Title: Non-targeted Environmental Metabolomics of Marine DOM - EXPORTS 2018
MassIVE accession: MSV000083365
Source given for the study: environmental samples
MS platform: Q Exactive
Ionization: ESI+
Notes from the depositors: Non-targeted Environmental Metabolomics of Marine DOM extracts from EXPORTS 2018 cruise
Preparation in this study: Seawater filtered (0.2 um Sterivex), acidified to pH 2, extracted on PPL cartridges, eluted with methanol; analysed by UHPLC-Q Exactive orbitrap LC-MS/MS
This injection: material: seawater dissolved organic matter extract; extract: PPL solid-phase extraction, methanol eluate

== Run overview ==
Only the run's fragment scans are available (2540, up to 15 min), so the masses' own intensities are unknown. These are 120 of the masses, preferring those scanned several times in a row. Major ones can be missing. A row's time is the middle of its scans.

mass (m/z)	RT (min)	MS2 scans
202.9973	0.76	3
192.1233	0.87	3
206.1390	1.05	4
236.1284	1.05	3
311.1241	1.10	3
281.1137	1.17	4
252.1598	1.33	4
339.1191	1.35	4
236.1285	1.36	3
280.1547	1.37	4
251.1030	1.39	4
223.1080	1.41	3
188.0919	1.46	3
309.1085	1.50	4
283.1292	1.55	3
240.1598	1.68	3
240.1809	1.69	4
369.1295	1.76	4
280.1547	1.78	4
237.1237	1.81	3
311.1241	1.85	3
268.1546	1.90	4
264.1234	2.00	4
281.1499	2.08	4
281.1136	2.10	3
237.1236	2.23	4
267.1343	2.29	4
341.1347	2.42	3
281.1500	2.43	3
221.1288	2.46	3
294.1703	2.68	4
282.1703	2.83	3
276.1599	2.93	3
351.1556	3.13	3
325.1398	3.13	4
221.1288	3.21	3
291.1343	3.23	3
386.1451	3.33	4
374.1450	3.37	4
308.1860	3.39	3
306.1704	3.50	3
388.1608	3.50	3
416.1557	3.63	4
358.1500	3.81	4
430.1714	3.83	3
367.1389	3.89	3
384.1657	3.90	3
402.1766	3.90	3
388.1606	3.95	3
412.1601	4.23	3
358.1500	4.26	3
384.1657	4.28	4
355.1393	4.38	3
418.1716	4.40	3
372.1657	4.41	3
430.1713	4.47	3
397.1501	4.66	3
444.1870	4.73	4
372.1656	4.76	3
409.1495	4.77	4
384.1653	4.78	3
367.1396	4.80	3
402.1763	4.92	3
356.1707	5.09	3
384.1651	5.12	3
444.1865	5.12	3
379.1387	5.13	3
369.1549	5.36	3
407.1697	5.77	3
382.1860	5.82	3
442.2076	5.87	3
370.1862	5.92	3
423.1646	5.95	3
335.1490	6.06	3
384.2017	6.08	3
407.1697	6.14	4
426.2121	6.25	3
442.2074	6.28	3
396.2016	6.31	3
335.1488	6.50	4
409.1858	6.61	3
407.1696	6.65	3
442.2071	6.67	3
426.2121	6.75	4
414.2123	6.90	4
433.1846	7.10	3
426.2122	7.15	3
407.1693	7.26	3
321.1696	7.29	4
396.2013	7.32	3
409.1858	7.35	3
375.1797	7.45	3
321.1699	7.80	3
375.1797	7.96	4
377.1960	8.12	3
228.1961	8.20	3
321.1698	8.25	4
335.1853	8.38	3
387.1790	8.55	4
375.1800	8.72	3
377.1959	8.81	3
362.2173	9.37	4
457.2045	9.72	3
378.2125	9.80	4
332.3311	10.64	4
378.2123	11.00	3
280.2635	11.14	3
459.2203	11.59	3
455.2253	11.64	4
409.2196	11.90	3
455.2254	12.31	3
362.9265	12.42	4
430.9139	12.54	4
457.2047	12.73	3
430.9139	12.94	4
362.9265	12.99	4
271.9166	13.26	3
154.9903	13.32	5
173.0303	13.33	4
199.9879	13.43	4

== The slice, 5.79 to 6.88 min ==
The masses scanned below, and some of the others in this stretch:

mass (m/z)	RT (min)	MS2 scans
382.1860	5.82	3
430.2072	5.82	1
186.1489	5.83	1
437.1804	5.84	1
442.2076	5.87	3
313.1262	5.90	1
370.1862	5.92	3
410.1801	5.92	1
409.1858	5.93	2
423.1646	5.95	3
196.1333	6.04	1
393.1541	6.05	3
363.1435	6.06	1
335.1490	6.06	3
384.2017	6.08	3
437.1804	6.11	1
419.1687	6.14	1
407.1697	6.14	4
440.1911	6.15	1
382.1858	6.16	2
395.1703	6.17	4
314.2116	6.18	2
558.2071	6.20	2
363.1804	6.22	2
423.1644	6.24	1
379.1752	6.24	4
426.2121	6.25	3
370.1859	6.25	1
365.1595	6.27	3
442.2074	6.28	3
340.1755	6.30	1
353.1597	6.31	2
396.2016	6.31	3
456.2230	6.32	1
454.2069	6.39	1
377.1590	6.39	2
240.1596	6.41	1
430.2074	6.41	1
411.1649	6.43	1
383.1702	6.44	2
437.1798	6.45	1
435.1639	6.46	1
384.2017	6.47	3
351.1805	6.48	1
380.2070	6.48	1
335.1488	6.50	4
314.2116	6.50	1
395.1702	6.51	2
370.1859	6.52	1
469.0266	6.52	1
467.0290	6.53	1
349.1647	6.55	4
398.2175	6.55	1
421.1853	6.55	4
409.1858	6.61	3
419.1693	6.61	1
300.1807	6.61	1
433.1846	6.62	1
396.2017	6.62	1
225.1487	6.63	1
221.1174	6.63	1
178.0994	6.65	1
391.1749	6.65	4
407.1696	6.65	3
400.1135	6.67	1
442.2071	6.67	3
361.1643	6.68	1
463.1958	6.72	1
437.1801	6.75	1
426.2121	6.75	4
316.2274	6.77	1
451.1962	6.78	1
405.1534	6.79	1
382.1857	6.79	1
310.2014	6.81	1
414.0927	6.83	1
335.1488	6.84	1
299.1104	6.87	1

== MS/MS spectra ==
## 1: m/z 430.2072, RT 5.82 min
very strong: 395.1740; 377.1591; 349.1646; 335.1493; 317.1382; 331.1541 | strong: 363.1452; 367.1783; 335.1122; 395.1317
Peaks explained: 377.1591 C20H25O7+, 349.1646 C19H25O6+, 335.1493 C18H23O6+. C20H32NO9+; most likely C20H28O9 as [M+NH4]+. No structure assigned.

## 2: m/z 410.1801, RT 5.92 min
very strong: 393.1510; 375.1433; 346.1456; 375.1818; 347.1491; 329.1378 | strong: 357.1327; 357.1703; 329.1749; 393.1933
Mass differences fit H2O + NH3 to 375.1433. Fragments: 375.1433 C20H23O7+, 357.1327 C20H21O6+, 347.1491 C19H23O6+, 329.1378 C19H21O5+. C20H28NO8+; most likely C20H24O8 as [M+NH4]+. No structure assigned.

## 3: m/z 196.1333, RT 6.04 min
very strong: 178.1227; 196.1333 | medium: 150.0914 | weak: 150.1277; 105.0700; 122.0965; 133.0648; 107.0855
Composition C11H18NO2+; not identified further.

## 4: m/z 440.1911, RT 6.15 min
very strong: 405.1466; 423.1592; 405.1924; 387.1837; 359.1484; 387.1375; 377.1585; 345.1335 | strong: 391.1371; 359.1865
Composition C21H30NO9+; not identified further.

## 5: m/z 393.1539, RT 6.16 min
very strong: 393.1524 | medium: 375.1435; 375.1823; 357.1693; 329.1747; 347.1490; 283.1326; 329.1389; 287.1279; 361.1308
Composition C20H25O8+; not identified further.

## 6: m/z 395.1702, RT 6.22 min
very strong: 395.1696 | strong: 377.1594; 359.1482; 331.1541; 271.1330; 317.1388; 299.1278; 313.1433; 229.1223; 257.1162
Composition C20H27O8+; not identified further.

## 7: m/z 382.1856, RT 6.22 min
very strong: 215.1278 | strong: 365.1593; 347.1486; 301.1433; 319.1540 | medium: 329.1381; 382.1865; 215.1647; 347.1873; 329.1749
Peaks explained: 365.1593 C19H25O7+, 347.1486 C19H23O6+, 301.1433 C18H21O4+, 215.1278 C11H19O4+. C19H28NO7+; most likely C19H24O7 as [M+NH4]+. No structure assigned.

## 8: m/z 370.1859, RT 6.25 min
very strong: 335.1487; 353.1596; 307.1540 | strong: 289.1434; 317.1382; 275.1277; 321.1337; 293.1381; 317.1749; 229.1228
Fragments: 353.1596 C18H25O7+, 335.1487 C18H23O6+. C18H28NO7+; most likely C18H24O7 as [M+NH4]+. No structure assigned.

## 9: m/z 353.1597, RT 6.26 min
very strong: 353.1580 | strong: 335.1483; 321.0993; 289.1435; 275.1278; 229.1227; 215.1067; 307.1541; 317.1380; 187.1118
C18H25O7+; most likely C18H24O7 as [M+H]+. No structure assigned.

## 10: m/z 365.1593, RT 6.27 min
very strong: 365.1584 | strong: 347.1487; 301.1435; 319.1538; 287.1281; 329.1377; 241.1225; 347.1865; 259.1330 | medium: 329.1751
Assigned product ions: 347.1487 C19H23O6+, 319.1538 C18H23O5+, 301.1435 C18H21O4+, 287.1281 C17H19O4+. Composition C19H25O7+; not identified further.

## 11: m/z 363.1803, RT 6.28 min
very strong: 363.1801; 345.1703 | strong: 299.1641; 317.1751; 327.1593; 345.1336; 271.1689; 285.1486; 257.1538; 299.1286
Peaks explained: 345.1703 C20H25O5+, 327.1593 C20H23O4+, 317.1751 C19H25O4+, 299.1641 C19H23O3+, 285.1486 C18H21O3+, 271.1689 C18H23O2+. Composition C20H27O6+; not identified further.

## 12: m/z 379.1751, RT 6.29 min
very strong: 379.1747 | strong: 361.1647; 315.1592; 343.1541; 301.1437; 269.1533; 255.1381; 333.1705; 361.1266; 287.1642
Fragment formulas: 361.1647 C20H25O6+, 343.1541 C20H23O5+, 315.1592 C19H23O4+. Composition C20H27O7+; not identified further.

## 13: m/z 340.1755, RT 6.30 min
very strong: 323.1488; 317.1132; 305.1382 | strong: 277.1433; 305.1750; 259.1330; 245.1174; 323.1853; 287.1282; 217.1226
C17H26NO6+; most likely C17H22O6 as [M+NH4]+. No structure assigned.

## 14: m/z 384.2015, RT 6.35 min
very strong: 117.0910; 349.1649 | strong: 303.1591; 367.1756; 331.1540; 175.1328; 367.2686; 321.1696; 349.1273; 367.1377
Fragment formulas: 349.1649 C19H25O6+, 117.0910 C6H13O2+. C19H30NO7+; most likely C19H26O7 as [M+NH4]+. No structure assigned.

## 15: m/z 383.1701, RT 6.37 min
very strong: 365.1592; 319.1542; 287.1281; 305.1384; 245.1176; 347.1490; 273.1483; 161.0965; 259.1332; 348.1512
Fragment formulas: 365.1592 C19H25O7+, 319.1542 C18H23O5+. Composition C19H27O8+; not identified further.

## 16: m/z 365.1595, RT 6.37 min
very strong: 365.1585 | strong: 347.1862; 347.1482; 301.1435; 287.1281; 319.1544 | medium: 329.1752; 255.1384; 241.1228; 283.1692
Mass differences fit H2O to 347.1482, CH2O2 to 319.1544, CH2O2 + H2O to 301.1435. C19H25O7+; most likely C19H24O7 as [M+H]+. No structure assigned.

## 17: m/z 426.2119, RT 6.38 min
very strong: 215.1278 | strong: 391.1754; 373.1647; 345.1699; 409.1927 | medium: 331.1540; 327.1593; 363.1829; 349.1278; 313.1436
Fragments: 391.1754 C21H27O7+, 373.1647 C21H25O6+, 345.1699 C20H25O5+, 331.1540 C19H23O5+, 327.1593 C20H23O4+, 215.1278 C11H19O4+. C21H32NO8+; most likely C21H28O8 as [M+NH4]+. No structure assigned.

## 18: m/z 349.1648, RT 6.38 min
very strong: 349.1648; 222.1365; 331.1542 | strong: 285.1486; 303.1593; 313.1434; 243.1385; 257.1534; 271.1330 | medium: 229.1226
Mass differences fit H2O to 331.1542, 2 H2O to 313.1434, CH2O2 to 303.1593, CH2O2 + H2O to 285.1486. C19H25O6+; most likely C19H24O6 as [M+H]+. No structure assigned.

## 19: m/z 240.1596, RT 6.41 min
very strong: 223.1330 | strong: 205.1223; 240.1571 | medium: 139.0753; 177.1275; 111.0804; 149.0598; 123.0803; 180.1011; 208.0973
Composition C13H22NO3+; not identified further.

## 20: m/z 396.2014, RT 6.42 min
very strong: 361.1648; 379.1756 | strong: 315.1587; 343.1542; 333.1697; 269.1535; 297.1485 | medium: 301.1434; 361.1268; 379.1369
C20H30NO7+; most likely C20H26O7 as [M+NH4]+. No structure assigned.

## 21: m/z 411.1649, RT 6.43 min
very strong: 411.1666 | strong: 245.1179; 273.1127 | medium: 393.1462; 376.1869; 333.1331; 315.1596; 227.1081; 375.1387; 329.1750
Peaks explained: 333.1331 C18H21O6+, 315.1596 C19H23O4+, 273.1127 C16H17O4+, 245.1179 C15H17O3+. Composition C20H27O9+; not identified further.

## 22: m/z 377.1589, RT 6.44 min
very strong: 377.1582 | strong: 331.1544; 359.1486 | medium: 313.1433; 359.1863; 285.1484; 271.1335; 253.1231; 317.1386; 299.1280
Composition C20H25O7+; not identified further.

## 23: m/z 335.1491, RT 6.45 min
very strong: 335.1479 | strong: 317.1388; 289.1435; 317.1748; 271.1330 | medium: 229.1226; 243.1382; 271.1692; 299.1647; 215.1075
Mass differences fit H2O to 317.1388, CH2O2 to 289.1435, CH2O2 + H2O to 271.1330. C18H23O6+; most likely C18H22O6 as [M+H]+. No structure assigned.

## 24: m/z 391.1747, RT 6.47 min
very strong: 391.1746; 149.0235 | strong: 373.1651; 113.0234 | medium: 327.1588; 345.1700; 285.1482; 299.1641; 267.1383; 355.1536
Fragments: 373.1651 C21H25O6+, 327.1588 C20H23O4+, 149.0235 C8H5O3+, 113.0234 C5H5O3+. Composition C21H27O7+; not identified further.

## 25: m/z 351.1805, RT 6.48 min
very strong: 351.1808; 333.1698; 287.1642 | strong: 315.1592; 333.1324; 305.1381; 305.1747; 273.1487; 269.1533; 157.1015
Mass differences fit H2O to 333.1698, 2 H2O to 315.1592, C2H6O to 305.1381, CH2O2 + H2O to 287.1642. Fragments: 333.1698 C19H25O5+, 315.1592 C19H23O4+, 287.1642 C18H23O3+. C19H27O6+; most likely C19H26O6 as [M+H]+. No structure assigned.

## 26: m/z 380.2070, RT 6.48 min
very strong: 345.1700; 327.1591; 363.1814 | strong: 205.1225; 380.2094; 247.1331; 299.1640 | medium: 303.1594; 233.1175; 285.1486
C20H30NO6+; most likely C20H26O6 as [M+NH4]+. No structure assigned.

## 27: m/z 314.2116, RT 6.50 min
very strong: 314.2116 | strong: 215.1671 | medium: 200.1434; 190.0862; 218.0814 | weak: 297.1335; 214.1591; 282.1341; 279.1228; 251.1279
C20H28NO2+; most likely C20H27NO2 as [M+H]+. No structure assigned.

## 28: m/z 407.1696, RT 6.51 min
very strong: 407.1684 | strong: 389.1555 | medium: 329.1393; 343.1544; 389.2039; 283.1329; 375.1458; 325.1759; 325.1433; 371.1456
Mass differences fit CH2O2 + H2O to 343.1544. Assigned product ions: 343.1544 C20H23O5+, 329.1393 C19H21O5+. C21H27O8+; most likely C21H26O8 as [M+H]+. No structure assigned.

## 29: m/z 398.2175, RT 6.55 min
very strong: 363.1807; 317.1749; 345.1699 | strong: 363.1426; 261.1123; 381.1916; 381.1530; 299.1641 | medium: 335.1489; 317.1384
Fragment formulas: 381.1916 C20H29O7+, 363.1807 C20H27O6+, 345.1699 C20H25O5+, 317.1749 C19H25O4+. C20H32NO7+; most likely C20H28O7 as [M+NH4]+. No structure assigned.

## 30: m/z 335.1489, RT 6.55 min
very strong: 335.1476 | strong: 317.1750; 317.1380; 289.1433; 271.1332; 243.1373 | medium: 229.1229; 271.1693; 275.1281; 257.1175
Mass differences fit H2O to 317.1380, CH2O2 to 289.1433, C2H4O2 to 275.1281, CH2O2 + H2O to 271.1332. Peaks explained: 317.1380 C18H21O5+, 289.1433 C17H21O4+, 271.1332 C17H19O3+. C18H23O6+; most likely C18H22O6 as [M+H]+. No structure assigned.

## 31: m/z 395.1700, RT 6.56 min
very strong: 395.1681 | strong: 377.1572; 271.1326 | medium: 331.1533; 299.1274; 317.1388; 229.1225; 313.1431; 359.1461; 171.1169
Mass differences fit CH2O2 + H2O to 331.1533. Assigned product ions: 331.1533 C19H23O5+, 271.1326 C17H19O3+. C20H27O8+; most likely C20H26O8 as [M+H]+. No structure assigned.

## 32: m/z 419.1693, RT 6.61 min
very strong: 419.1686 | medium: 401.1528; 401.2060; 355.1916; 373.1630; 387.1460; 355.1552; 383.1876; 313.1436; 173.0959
Mass differences fit CH2O2 to 373.1630. Best ion formula, uncertain: C22H27O8+. This scan alone may not settle the call.

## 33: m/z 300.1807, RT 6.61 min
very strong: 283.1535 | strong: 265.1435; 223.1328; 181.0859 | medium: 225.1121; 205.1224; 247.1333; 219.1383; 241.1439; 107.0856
C15H26NO5+; most likely C15H22O5 as [M+NH4]+. No structure assigned.

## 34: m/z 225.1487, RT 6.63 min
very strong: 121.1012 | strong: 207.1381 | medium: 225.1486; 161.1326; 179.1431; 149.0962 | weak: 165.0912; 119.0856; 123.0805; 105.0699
C13H21O3+; most likely C13H20O3 as [M+H]+. No structure assigned.

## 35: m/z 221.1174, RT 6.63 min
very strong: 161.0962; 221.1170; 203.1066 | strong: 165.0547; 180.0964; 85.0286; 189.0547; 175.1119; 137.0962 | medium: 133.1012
Peaks explained: 203.1066 C13H15O2+, 161.0962 C11H13O+. Composition C13H17O3+; not identified further.

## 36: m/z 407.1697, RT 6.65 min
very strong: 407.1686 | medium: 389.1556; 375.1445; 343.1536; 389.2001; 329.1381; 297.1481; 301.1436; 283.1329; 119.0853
Mass differences fit CH4O to 375.1445, CH2O2 + H2O to 343.1536. Best ion formula, uncertain: C21H27O8+.

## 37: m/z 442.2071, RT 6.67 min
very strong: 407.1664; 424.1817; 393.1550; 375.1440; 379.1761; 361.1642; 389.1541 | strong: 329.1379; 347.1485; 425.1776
Fragments: 393.1550 C20H25O8+, 379.1761 C20H27O7+, 375.1440 C20H23O7+, 361.1642 C20H25O6+. Composition C21H32NO9+; not identified further.

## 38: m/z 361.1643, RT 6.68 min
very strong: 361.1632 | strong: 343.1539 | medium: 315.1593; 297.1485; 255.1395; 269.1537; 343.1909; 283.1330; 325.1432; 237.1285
Mass differences fit H2O to 343.1539, 2 H2O to 325.1432, CH2O2 to 315.1593, CH2O2 + H2O to 297.1485. Peaks explained: 343.1539 C20H23O5+, 315.1593 C19H23O4+, 297.1485 C19H21O3+. C20H25O6+; most likely C20H24O6 as [M+H]+. No structure assigned.

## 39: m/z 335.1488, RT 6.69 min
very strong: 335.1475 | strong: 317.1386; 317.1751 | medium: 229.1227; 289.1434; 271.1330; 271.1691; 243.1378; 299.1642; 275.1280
Mass differences fit H2O to 317.1386, CH2O2 to 289.1434, C2H4O2 to 275.1280, CH2O2 + H2O to 271.1330. Fragment formulas: 317.1386 C18H21O5+, 289.1434 C17H21O4+, 271.1330 C17H19O3+, 229.1227 C15H17O2+. C18H23O6+; most likely C18H22O6 as [M+H]+. No structure assigned.

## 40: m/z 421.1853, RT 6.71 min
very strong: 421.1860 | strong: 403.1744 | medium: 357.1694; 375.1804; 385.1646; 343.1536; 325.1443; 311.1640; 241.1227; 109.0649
C22H29O8+; most likely C22H28O8 as [M+H]+. No structure assigned.
Structure candidates for C22H28O8 [M+H]+, most likely first: CC1CC12C(=O)C1=C(C(=O)C2O)C2(C)CCCC(C)(CC(=O)O)C2C(O)C1OC=O: 0.10 | something else: 0.90

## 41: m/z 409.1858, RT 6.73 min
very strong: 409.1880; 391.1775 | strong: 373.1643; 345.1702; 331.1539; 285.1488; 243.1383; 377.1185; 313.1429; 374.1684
Mass differences fit 2 H2O to 373.1643, CH2O2 + H2O to 345.1702. Assigned product ions: 373.1643 C21H25O6+, 345.1702 C20H25O5+, 331.1539 C19H23O5+, 313.1429 C19H21O4+, 285.1488 C18H21O3+, 243.1383 C16H19O2+. C21H29O8+; most likely C21H28O8 as [M+H]+. No structure assigned.

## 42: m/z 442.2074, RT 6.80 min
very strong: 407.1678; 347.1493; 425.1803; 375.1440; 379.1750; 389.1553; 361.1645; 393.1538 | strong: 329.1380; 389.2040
Mass differences fit NH3 to 425.1803. Composition C21H32NO9+; not identified further.

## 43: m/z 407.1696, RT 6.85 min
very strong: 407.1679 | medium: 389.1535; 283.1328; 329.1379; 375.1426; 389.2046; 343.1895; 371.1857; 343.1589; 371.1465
Mass differences fit CH4O to 375.1426. Fragments: 329.1379 C19H21O5+, 283.1328 C18H19O3+. C21H27O8+; most likely C21H26O8 as [M+H]+. No structure assigned.

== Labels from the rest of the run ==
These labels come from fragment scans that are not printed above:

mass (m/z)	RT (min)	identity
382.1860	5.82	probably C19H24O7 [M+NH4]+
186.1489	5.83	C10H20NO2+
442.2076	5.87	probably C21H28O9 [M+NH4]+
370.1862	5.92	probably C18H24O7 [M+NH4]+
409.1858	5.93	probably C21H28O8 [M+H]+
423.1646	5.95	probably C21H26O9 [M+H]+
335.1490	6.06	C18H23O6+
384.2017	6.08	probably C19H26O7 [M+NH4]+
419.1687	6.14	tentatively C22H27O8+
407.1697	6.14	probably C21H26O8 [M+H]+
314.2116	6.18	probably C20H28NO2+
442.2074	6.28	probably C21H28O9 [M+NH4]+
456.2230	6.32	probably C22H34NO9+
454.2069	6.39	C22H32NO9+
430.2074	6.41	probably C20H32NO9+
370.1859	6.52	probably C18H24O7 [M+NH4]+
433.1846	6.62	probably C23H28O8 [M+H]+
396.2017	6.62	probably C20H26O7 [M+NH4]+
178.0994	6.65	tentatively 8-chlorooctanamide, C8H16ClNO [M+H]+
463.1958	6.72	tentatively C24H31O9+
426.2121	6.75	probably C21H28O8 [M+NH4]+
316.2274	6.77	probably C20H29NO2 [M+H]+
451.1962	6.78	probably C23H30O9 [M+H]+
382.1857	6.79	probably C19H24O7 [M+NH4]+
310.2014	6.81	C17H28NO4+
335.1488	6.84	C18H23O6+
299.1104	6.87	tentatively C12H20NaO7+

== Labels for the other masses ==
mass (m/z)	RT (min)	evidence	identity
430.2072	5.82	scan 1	probably C20H28O9 [M+NH4]+
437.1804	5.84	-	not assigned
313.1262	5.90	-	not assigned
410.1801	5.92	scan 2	probably C20H24O8 [M+NH4]+
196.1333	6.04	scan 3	C11H18NO2+
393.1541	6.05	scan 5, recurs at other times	C20H25O8+ (perhaps background, or a peak's tail)
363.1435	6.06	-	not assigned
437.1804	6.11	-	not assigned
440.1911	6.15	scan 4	C21H30NO9+
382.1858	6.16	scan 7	probably C19H24O7 [M+NH4]+
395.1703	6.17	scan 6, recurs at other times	C20H27O8+ (perhaps background, or a peak's tail)
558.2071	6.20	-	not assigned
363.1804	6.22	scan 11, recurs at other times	C20H27O6+ (perhaps background, or a peak's tail)
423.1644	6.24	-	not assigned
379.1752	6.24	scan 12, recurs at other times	C20H27O7+ (perhaps background, or a peak's tail)
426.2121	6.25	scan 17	probably C21H28O8 [M+NH4]+
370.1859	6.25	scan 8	probably C18H24O7 [M+NH4]+
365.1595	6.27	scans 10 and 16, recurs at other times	probably C19H24O7 [M+H]+ (perhaps background, or a peak's tail)
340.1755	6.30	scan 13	probably C17H22O6 [M+NH4]+
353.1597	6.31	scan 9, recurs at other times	probably C18H24O7 [M+H]+ (perhaps background, or a peak's tail)
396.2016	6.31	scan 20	probably C20H26O7 [M+NH4]+
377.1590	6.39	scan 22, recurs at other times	C20H25O7+ (perhaps background, or a peak's tail)
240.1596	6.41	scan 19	C13H22NO3+
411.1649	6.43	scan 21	C20H27O9+
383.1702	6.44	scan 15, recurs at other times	C19H27O8+ (perhaps background, or a peak's tail)
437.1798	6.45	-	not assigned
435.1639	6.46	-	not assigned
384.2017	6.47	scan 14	probably C19H26O7 [M+NH4]+
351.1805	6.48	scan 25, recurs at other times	probably C19H26O6 [M+H]+ (perhaps background, or a peak's tail)
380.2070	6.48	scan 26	probably C20H26O6 [M+NH4]+
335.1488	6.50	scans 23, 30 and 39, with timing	probably [M+H-H2O]+ of the molecule that gives 370.1859 (C18H24O7)
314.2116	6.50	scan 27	probably C20H27NO2 [M+H]+
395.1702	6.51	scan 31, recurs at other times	probably C20H26O8 [M+H]+ (perhaps background, or a peak's tail)
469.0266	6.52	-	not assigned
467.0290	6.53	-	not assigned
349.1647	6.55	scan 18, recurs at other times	probably C19H24O6 [M+H]+ (perhaps background, or a peak's tail)
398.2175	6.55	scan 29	probably C20H28O7 [M+NH4]+
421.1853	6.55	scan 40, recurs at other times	probably C22H28O8 [M+H]+ (perhaps background, or a peak's tail)
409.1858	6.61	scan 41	probably C21H28O8 [M+H]+
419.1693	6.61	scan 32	tentatively C22H27O8+
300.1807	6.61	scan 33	probably C15H22O5 [M+NH4]+
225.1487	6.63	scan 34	probably C13H20O3 [M+H]+
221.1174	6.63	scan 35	C13H17O3+
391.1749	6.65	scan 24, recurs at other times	C21H27O7+ (perhaps background, or a peak's tail)
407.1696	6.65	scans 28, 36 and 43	probably C21H26O8 [M+H]+
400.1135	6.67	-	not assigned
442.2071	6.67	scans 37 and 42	C21H32NO9+
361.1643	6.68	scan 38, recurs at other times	probably C20H24O6 [M+H]+ (perhaps background, or a peak's tail)
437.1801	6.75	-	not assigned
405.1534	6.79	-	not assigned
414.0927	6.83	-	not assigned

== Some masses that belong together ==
- At 6.52 min, 2 masses probably come from one molecule, C18H24O7: 370.1859 [M+NH4]+ and 335.1488 [M+H-H2O]+.